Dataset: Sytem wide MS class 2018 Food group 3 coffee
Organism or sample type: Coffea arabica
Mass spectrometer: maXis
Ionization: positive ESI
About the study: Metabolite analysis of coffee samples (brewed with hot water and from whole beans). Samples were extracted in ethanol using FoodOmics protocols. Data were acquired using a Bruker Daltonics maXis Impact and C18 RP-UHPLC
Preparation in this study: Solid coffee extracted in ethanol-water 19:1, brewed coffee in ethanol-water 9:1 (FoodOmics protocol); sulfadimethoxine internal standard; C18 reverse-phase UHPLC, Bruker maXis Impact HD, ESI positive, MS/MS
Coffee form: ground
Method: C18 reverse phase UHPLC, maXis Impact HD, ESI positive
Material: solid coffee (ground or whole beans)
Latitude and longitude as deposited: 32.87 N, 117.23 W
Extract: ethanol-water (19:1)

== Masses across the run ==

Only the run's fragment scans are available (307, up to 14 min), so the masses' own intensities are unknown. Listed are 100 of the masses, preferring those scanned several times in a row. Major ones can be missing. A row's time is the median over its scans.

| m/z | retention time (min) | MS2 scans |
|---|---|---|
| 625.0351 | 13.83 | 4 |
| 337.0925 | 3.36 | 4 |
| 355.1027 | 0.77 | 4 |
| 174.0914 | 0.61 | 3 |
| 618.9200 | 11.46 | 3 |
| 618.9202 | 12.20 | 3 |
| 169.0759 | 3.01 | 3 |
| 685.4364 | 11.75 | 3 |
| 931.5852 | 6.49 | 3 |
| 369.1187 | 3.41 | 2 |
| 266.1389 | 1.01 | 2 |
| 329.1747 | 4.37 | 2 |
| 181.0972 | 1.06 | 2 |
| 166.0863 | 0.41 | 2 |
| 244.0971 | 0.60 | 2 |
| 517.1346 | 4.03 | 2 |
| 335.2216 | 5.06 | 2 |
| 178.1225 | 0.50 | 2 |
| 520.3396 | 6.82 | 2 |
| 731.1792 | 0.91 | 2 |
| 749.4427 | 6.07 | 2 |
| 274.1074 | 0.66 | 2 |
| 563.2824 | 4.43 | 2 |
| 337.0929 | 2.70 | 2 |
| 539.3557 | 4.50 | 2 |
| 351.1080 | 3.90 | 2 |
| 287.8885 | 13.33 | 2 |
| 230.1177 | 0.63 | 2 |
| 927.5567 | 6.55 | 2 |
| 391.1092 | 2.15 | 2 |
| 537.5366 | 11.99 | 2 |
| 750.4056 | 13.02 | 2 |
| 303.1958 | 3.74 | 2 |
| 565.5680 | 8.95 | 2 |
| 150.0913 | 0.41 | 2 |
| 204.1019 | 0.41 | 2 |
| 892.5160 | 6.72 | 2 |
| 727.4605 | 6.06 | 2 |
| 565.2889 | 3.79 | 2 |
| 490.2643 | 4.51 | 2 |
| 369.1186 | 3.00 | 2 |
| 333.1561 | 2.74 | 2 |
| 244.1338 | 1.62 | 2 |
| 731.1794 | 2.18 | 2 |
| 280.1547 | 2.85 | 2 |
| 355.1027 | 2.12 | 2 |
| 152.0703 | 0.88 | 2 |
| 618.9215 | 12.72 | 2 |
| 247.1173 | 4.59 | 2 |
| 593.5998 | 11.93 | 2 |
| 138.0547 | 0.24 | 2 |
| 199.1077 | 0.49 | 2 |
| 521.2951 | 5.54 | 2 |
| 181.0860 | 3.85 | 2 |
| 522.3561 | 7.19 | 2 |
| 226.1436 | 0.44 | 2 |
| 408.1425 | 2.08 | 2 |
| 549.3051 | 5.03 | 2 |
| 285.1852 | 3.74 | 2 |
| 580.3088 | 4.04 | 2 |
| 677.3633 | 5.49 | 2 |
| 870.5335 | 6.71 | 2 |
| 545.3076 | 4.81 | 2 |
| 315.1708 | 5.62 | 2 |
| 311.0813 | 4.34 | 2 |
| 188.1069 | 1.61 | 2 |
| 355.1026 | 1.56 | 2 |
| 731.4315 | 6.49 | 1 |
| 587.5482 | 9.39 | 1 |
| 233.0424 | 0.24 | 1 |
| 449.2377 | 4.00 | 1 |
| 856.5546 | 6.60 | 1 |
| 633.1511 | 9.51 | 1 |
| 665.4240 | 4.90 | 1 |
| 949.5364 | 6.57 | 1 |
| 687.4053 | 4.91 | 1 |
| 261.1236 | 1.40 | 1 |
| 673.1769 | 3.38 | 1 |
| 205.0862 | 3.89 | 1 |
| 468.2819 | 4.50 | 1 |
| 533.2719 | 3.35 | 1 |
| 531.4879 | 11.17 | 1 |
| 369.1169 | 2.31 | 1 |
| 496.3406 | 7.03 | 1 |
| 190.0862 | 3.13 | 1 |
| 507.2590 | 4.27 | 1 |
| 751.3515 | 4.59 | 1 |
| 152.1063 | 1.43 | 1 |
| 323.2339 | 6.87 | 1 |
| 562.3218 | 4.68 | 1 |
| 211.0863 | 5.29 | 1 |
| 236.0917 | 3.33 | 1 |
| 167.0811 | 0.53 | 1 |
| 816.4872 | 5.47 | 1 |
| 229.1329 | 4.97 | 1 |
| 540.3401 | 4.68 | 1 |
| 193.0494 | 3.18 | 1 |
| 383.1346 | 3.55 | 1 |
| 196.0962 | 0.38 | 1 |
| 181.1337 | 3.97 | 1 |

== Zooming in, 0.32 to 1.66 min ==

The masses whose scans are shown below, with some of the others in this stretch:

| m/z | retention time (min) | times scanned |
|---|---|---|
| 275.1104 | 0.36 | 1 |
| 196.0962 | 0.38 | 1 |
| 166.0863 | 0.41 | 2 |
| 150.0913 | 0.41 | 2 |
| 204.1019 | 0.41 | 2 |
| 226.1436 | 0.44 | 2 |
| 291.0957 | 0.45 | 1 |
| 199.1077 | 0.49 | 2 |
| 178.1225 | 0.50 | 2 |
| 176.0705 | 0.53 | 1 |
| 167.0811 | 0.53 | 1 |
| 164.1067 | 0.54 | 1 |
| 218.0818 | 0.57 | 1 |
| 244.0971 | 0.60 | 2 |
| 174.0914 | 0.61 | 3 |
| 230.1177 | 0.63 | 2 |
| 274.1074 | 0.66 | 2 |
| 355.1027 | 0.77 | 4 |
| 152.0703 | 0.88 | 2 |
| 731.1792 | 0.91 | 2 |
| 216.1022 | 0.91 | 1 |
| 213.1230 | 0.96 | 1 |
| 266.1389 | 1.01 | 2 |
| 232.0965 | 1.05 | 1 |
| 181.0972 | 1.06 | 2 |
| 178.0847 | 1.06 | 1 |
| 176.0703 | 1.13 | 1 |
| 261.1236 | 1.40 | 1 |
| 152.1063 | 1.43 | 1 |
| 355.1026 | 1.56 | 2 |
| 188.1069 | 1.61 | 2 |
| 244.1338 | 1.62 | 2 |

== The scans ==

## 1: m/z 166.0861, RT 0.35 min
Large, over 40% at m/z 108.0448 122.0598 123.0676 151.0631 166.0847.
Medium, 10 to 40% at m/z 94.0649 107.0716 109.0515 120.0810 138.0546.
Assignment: C9H12NO2+; most likely C9H11NO2 as [M+H]+. No structure assigned.
Peak assignments: 166.0847 C9H12NO2+ precursor; 151.0631 C8H9NO2+•; 138.0546 C7H8NO2+ (loss of C2H4); 123.0676 C7H9NO+•; 122.0598 C7H8NO+ (loss of C2H4O); 120.0810 C8H10N+ (loss of CH2O2); 109.0515 C6H7NO+•; 108.0448 C6H6NO+ (loss of C3H6O); 94.0649 C6H8N+ (loss of C3H4O2)

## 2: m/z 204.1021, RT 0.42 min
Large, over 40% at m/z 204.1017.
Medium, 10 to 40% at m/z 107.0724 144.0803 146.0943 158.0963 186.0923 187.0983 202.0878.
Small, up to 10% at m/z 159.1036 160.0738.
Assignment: Ion formula C12H14NO2+; adduct and structure open.
Peak assignments: 204.1017 C12H14NO2+ precursor; 187.0983 C12H13NO+•; 159.1036 C11H13N+•; 158.0963 C11H12N+ (loss of CH2O2); 144.0803 C10H10N+ (loss of C2H4O2); 107.0724 C7H9N+•
Possible structures for C12H13NO2 [M+H]+ (probability): Cc1ccc(Cc2ccc(CO)o2)cn1 (in silico) (0.11); something else (0.89)

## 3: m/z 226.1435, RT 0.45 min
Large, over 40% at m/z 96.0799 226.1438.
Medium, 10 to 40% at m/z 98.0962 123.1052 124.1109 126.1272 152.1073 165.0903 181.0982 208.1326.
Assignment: Ion formula C12H20NO3+; adduct and structure open.
Peak assignments: 226.1438 C12H20NO3+ precursor; 208.1326 C12H18NO2+ (loss of H2O); 165.0903 C10H13O2+ (loss of C2H7NO); 152.1073 C9H14NO+ (loss of C3H6O2); 126.1272 C8H16N+; 124.1109 C8H14N+; 98.0962 C6H12N+; 96.0799 C6H10N+

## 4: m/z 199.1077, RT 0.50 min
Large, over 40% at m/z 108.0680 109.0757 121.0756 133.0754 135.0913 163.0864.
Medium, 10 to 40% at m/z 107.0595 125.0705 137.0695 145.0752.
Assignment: C9H15N2O3+; most likely C9H14N2O3 as [M+H]+. No structure assigned. Class: Diazines.
Peak assignments: 163.0864 C9H11N2O+ (loss of 2 H2O); 145.0752 C9H9N2+ (loss of 3 H2O); 135.0913 C8H11N2+ (loss of CH2O2 + H2O); 133.0754 C8H9N2+; 125.0705 C6H9N2O+ (loss of C3H6O2); 121.0756 C7H9N2+ (loss of C2H6O3); 109.0757 C6H9N2+ (loss of C3H6O3); 108.0680 C6H8N2+•; 107.0595 C6H7N2+ (loss of C3H8O3)
Possible structures for C9H14N2O3 [M+H]+ (probability): 2-Methyl-3-(2',3',4'-trihydroxybutyl)pyrazine, Cc1nccnc1CC(O)C(O)CO (0.36); 4-(6-methylpyrazin-2-yl)butane-1,2,3-triol, Cc1cncc(CC(O)C(O)CO)n1 (0.17); something else (0.47)

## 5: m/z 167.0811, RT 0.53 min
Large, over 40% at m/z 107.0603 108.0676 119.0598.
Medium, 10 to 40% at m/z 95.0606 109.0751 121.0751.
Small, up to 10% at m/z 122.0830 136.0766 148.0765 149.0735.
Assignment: C8H11N2O2+; most likely C8H10N2O2 as [M+H]+. No structure assigned.
Peak assignments: 121.0751 C7H9N2+ (loss of CH2O2); 119.0598 C7H7N2+ (loss of CH4O2); 109.0751 C6H9N2+ (loss of C2H2O2); 108.0676 C6H8N2+•; 107.0603 C6H7N2+ (loss of C2H4O2); 95.0606 C5H7N2+ (loss of C3H4O2)
Possible structures for C8H10N2O2 [M+H]+ (probability): [(7S)-7,8-dihydro-5H-pyrano[3,4-b]pyrazin-7-yl]methanol, OCC1Cc2nccnc2CO1 (0.25); 5,7,8,9-tetrahydrooxepino[3,4-b]pyrazin-8-ol, OC1COCc2nccnc2C1 (0.21); something else (0.54)

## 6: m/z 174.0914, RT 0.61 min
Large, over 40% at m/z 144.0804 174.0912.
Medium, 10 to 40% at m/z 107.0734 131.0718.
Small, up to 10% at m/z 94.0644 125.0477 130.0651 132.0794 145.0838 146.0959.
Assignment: Ion formula C11H12NO+; adduct and structure open.
Peak assignments: 174.0912 C11H12NO+ precursor; 146.0959 C10H12N+ (loss of CO); 144.0804 C10H10N+ (loss of CH2O); 131.0718 C9H9N+•; 130.0651 C9H8N+ (loss of C2H4O); 107.0734 C7H9N+•; 94.0644 C6H8N+ (loss of C5H4O)
Possible structures (probability): C[n+]1cccc(Cc2ccco2)c1 as [M]+ (in silico) (0.06); 5-(furan-2-ylmethyl)-2-methylpyridine, Cc1ccc(Cc2ccco2)cn1 as [M+H]+ (0.04); something else (0.90)

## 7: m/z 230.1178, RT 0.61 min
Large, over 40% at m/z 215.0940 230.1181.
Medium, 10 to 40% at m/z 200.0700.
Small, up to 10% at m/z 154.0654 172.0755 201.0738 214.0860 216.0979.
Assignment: C14H16NO2+; most likely C14H15NO2 as [M+H]+. No structure assigned.
Peak assignments: 230.1181 C14H16NO2+ precursor; 215.0940 C13H13NO2+•; 200.0700 C12H10NO2+ (loss of C2H6); 172.0755 C11H10NO+ (loss of C3H6O)

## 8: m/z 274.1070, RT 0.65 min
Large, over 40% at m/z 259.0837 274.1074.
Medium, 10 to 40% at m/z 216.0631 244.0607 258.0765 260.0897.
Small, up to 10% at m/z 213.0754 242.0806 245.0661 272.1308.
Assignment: C15H16NO4+; most likely C15H15NO4 as [M+H]+. No structure assigned.
Peak assignments: 274.1074 C15H16NO4+ precursor; 259.0837 C14H13NO4+•; 258.0765 C14H12NO4+ (loss of CH4); 244.0607 C13H10NO4+ (loss of C2H6); 242.0806 C14H12NO3+ (loss of CH4O)

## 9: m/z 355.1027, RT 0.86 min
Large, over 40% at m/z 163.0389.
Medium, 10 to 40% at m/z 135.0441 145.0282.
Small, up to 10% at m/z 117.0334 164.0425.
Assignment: [M+H]+ of Chlorogenic Acid (C16H18O9); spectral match. O=C(C=Cc1ccc(O)c(O)c1)OC1CC(O)(C(=O)O)CC(O)C1O Ambiguous: Cryptochlorogenic acid (O=C(C=Cc1ccc(O)c(O)c1)OC1C(O)CC(O)(C(=O)O)CC1O) fits too. Belongs to Organic oxygen compounds > Organooxygen compounds.
Peak assignments: 163.0389 C9H7O3+; 145.0282 C9H5O2+; 135.0441 C8H7O2+; 117.0334 C8H5O+

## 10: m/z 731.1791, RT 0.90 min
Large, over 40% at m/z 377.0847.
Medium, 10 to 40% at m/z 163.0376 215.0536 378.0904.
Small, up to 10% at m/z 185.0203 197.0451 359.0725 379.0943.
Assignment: Ion formula C32H36NaO18+; adduct and structure open. Class: Organooxygen compounds.
Peak assignments: 359.0725 C16H16NaO8+; 185.0203 C9H6NaO3+

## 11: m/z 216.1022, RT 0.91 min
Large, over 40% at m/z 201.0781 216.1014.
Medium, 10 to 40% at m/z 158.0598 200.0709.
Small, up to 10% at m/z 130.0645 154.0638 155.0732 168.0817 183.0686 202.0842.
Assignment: C13H14NO2+; most likely C13H13NO2 as [M+H]+. No structure assigned.
Peak assignments: 216.1014 C13H14NO2+ precursor; 201.0781 C12H11NO2+•; 200.0709 C12H10NO2+ (loss of CH4); 158.0598 C10H8NO+ (loss of C3H6O); 130.0645 C9H8N+ (loss of C4H6O2)

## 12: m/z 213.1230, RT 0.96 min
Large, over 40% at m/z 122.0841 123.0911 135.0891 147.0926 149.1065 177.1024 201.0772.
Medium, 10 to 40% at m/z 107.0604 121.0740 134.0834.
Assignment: C10H17N2O3+; most likely C10H16N2O3 as [M+H]+. No structure assigned. Class: Diazines.
Peak assignments: 177.1024 C10H13N2O+ (loss of 2 H2O); 149.1065 C9H13N2+ (loss of CH2O2 + H2O); 134.0834 C8H10N2+•; 123.0911 C7H11N2+ (loss of C3H6O3); 122.0841 C7H10N2+•; 107.0604 C6H7N2+
Possible structures for C10H16N2O3 [M+H]+ (probability): 4-(5,6-dimethylpyrazin-2-yl)butane-1,2,3-triol, Cc1ncc(CC(O)C(O)CO)nc1C (0.13); Cc1cnc(C)c(CC(O)C(O)CO)n1 (in silico) (0.06); Cc1cnc(CC(O)C(O)CO)c(C)n1 (in silico) (0.03); something else (0.78)

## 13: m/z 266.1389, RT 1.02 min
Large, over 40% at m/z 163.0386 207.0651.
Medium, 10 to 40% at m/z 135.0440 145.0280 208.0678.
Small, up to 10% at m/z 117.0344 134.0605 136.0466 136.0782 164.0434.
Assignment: Level 2: Caffeoylcholine | C14H20NO4 | [M]+ | C[N+](C)(C)CCOC(=O)C=Cc1ccc(O)c(O)c1.
Peak assignments: 207.0651 C11H11O4+ (piece *CCOC(=O)C=Cc1ccc(O)c(O)c1); 163.0386 C9H7O3+ caffeoyl acylium; 145.0280 C9H5O2+; 135.0440 C8H7O2+ (piece *C=Cc1ccc(O)c(O)c1)

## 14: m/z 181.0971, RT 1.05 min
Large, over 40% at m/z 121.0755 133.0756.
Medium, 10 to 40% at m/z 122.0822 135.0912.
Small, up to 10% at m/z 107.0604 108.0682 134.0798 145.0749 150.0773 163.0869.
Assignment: Ion formula C9H13N2O2+; adduct and structure open.
Peak assignments: 135.0912 C8H11N2+ (loss of CH2O2); 133.0756 C8H9N2+ (loss of CH4O2); 121.0755 C7H9N2+ (loss of C2H4O2)

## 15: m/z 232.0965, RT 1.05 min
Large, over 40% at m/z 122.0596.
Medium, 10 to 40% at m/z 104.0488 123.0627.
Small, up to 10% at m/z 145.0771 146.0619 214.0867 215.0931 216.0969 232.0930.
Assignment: Ion formula probably C13H14NO3+.
Peak assignments: 214.0867 C13H12NO2+ (loss of H2O); 122.0596 C7H8NO+; 104.0488 C7H6N+

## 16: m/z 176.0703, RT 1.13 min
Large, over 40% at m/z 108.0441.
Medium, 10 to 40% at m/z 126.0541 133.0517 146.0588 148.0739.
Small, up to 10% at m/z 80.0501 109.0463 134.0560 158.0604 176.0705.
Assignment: C10H10NO2+; most likely C10H9NO2 as [M+H]+. No structure assigned.
Peak assignments: 176.0705 C10H10NO2+ precursor; 146.0588 C9H8NO+ (loss of CH2O); 133.0517 C8H7NO+•; 126.0541 C6H8NO2+ (loss of C4H2); 108.0441 C6H6NO+ (loss of C4H4O)
Possible structures for C10H9NO2 [M+H]+ (probability): Oc1ccc(Cc2ccco2)nc1 (in silico) (0.17); something else (0.83)

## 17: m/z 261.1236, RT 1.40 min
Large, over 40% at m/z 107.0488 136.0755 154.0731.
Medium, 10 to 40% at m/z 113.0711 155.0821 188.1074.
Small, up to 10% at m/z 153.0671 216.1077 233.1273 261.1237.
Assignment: Putatively cyclo(tyrosyl-prolyl) (C14H16N2O3, [M+H]+): O=C1C(Cc2ccc(O)cc2)N=C(O)C2CCCN12. Belongs to Organic acids and derivatives / Carboxylic acids and derivatives.
Peak assignments: 261.1237 C14H17N2O3+ precursor; 233.1273 C13H17N2O2+ (loss of CO); 188.1074 C12H14NO+ (loss of C2H3NO2); 155.0821 C7H11N2O2+ (piece *C1N=C(O)C2CCCN2C1=O); 154.0731 C7H10N2O2+•; 136.0755 C8H10NO+ tyrosine immonium; 113.0711 C5H9N2O+; 107.0488 C7H7O+ hydroxybenzyl

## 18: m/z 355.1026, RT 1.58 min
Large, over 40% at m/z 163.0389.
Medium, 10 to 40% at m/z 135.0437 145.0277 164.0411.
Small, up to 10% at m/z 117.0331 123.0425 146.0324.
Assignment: Level 2: Chlorogenic Acid | C16H18O9 | [M+H]+ | O=C(C=Cc1ccc(O)c(O)c1)OC1CC(O)(C(=O)O)CC(O)C1O Ambiguous: Cryptochlorogenic acid (O=C(C=Cc1ccc(O)c(O)c1)OC1C(O)CC(O)(C(=O)O)CC1O) fits too.
Peak assignments: 163.0389 C9H7O3+; 145.0277 C9H5O2+; 135.0437 C8H7O2+; 117.0331 C8H5O+

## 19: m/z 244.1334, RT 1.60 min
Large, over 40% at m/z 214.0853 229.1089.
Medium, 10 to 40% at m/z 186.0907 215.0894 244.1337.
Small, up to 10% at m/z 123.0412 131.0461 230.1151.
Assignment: C15H18NO2+; most likely C15H17NO2 as [M+H]+. No structure assigned.
Peak assignments: 244.1337 C15H18NO2+ precursor; 229.1089 C14H15NO2+•; 214.0853 C13H12NO2+ (loss of C2H6); 186.0907 C12H12NO+ (loss of C3H6O)
Possible structures for C15H17NO2 [M+H]+ (probability): 5,8-dimethoxy-1,2,3,4-tetrahydroacridine, COc1ccc(OC)c2nc3c(cc12)CCCC3 (0.13); something else (0.87)

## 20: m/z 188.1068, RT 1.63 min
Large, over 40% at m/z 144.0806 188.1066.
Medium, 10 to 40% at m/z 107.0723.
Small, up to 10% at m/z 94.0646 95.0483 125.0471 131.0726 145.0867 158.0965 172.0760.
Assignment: Ion formula C12H14NO+; adduct and structure open. Class: Pyridines and derivatives.
Peak assignments: 188.1066 C12H14NO+ precursor; 172.0760 C11H10NO+ (loss of CH4); 158.0965 C11H12N+ (loss of CH2O); 144.0806 C10H10N+ (loss of C2H4O); 107.0723 C7H9N+•; 95.0483 C6H7O+ (loss of C6H7N); 94.0646 C6H8N+ (loss of C6H6O)

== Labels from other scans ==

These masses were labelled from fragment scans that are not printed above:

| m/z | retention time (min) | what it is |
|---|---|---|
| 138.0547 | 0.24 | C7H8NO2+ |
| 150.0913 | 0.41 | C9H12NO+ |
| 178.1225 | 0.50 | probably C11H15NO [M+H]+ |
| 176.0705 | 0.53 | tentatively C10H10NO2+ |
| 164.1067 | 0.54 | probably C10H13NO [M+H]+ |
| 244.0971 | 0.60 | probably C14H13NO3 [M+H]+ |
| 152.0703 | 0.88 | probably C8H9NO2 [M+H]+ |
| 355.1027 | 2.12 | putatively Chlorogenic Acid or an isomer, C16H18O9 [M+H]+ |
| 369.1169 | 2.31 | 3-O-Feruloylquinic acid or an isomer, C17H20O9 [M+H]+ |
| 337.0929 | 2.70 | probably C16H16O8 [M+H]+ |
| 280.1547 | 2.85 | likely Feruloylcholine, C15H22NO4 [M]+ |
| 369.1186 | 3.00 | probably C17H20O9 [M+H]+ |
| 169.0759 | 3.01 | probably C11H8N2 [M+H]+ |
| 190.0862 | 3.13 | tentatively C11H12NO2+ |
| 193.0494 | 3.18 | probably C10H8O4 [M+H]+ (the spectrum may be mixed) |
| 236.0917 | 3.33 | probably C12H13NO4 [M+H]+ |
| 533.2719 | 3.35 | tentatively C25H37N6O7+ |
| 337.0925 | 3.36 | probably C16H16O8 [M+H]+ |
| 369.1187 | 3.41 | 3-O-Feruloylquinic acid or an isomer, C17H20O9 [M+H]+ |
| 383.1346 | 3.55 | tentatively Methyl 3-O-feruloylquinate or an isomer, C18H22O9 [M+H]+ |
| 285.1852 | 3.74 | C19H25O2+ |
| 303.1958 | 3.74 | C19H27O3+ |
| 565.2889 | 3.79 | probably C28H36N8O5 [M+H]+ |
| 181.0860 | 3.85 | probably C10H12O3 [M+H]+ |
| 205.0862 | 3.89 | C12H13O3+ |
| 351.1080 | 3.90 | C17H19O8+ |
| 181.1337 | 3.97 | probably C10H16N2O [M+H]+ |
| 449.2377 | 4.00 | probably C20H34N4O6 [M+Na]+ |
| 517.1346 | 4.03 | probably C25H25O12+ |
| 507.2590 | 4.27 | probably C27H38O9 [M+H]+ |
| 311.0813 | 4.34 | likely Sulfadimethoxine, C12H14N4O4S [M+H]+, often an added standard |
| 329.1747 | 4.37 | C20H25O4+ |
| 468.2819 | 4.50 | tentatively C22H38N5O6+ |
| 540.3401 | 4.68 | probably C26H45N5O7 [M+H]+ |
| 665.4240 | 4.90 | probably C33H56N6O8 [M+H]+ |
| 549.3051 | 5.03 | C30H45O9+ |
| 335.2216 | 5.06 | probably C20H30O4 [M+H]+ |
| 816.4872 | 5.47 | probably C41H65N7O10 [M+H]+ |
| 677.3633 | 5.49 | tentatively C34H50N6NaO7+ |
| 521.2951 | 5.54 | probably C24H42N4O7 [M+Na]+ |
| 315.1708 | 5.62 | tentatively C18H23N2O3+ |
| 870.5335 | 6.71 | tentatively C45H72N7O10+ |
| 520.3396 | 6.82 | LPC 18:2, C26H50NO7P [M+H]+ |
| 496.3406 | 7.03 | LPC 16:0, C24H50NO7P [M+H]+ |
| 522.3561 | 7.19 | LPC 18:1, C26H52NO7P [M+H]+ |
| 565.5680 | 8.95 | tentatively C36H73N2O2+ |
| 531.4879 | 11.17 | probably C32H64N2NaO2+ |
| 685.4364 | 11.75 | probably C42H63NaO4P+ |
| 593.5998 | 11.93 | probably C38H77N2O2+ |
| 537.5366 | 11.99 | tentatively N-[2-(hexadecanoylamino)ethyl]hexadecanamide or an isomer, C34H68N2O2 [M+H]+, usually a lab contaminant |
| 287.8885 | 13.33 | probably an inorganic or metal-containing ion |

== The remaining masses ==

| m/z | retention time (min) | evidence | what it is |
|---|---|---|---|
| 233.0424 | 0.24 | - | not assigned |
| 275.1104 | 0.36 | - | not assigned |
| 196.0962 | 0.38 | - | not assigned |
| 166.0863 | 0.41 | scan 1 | probably C9H11NO2 [M+H]+ |
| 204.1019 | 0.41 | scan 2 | C12H14NO2+ |
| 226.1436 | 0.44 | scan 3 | C12H20NO3+ |
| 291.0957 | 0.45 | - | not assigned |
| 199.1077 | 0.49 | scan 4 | probably C9H14N2O3 [M+H]+ |
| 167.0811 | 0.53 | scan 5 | probably C8H10N2O2 [M+H]+ |
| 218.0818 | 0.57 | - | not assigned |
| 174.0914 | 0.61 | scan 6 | C11H12NO+ |
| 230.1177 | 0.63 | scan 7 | probably C14H15NO2 [M+H]+ |
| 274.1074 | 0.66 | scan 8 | probably C15H15NO4 [M+H]+ |
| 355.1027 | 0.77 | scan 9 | putatively Chlorogenic Acid or an isomer, C16H18O9 [M+H]+ |
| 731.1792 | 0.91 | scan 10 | C32H36NaO18+ |
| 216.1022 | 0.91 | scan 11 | probably C13H13NO2 [M+H]+ |
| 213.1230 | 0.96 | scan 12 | probably C10H16N2O3 [M+H]+ |
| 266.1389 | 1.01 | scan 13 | putatively Caffeoylcholine, C14H20NO4 [M]+ |
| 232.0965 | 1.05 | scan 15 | tentatively C13H14NO3+ |
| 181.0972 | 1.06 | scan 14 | C9H13N2O2+ |
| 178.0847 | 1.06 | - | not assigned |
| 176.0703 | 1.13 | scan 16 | probably C10H9NO2 [M+H]+ |
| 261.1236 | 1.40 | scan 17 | putatively cyclo(tyrosyl-prolyl), C14H16N2O3 [M+H]+ |
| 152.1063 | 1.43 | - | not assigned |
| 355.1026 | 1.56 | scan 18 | putatively Chlorogenic Acid or an isomer, C16H18O9 [M+H]+ |
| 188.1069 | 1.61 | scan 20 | C12H14NO+ |
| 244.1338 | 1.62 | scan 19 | probably C15H17NO2 [M+H]+ |
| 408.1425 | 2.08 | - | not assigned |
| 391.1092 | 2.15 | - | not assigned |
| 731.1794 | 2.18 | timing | probably [2M+Na]+ of the molecule that gives 355.1027 (putatively Chlorogenic Acid or an isomer) |
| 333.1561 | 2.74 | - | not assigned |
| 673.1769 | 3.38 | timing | probably [2M+H]+ of the molecule that gives 337.0925 (C16H16O8) |
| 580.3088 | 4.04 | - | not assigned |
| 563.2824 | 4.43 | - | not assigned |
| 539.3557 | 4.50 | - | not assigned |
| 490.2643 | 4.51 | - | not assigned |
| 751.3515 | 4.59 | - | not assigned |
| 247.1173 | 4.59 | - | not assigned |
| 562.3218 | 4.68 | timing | probably [M+Na]+ of the molecule that gives 540.3401 (C26H45N5O7) |
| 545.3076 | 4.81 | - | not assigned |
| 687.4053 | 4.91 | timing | probably [M+Na]+ of the molecule that gives 665.4240 (C33H56N6O8) |
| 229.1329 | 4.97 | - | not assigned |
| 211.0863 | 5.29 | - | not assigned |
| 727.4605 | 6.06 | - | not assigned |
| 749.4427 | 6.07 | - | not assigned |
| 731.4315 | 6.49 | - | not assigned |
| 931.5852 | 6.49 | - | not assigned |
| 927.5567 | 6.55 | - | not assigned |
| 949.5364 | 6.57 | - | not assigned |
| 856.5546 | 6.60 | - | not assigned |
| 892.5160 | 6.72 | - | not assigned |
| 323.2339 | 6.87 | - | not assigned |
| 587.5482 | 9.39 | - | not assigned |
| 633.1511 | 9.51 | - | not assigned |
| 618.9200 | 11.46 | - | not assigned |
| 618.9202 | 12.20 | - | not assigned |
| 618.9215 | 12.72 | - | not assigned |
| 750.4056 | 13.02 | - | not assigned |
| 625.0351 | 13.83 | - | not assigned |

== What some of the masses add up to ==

- At 2.12 min, 2 masses probably come from one molecule, putatively Chlorogenic Acid or an isomer (C16H18O9): 355.1027 [M+H]+ and 731.1794 [2M+Na]+.
- At 3.36 min, 2 masses probably come from one molecule, C16H16O8: 337.0925 [M+H]+ and 673.1769 [2M+H]+.
- At 4.68 min, 2 masses probably come from one molecule, C26H45N5O7: 540.3401 [M+H]+ and 562.3218 [M+Na]+.
- At 4.90 min, 2 masses probably come from one molecule, C33H56N6O8: 665.4240 [M+H]+ and 687.4053 [M+Na]+.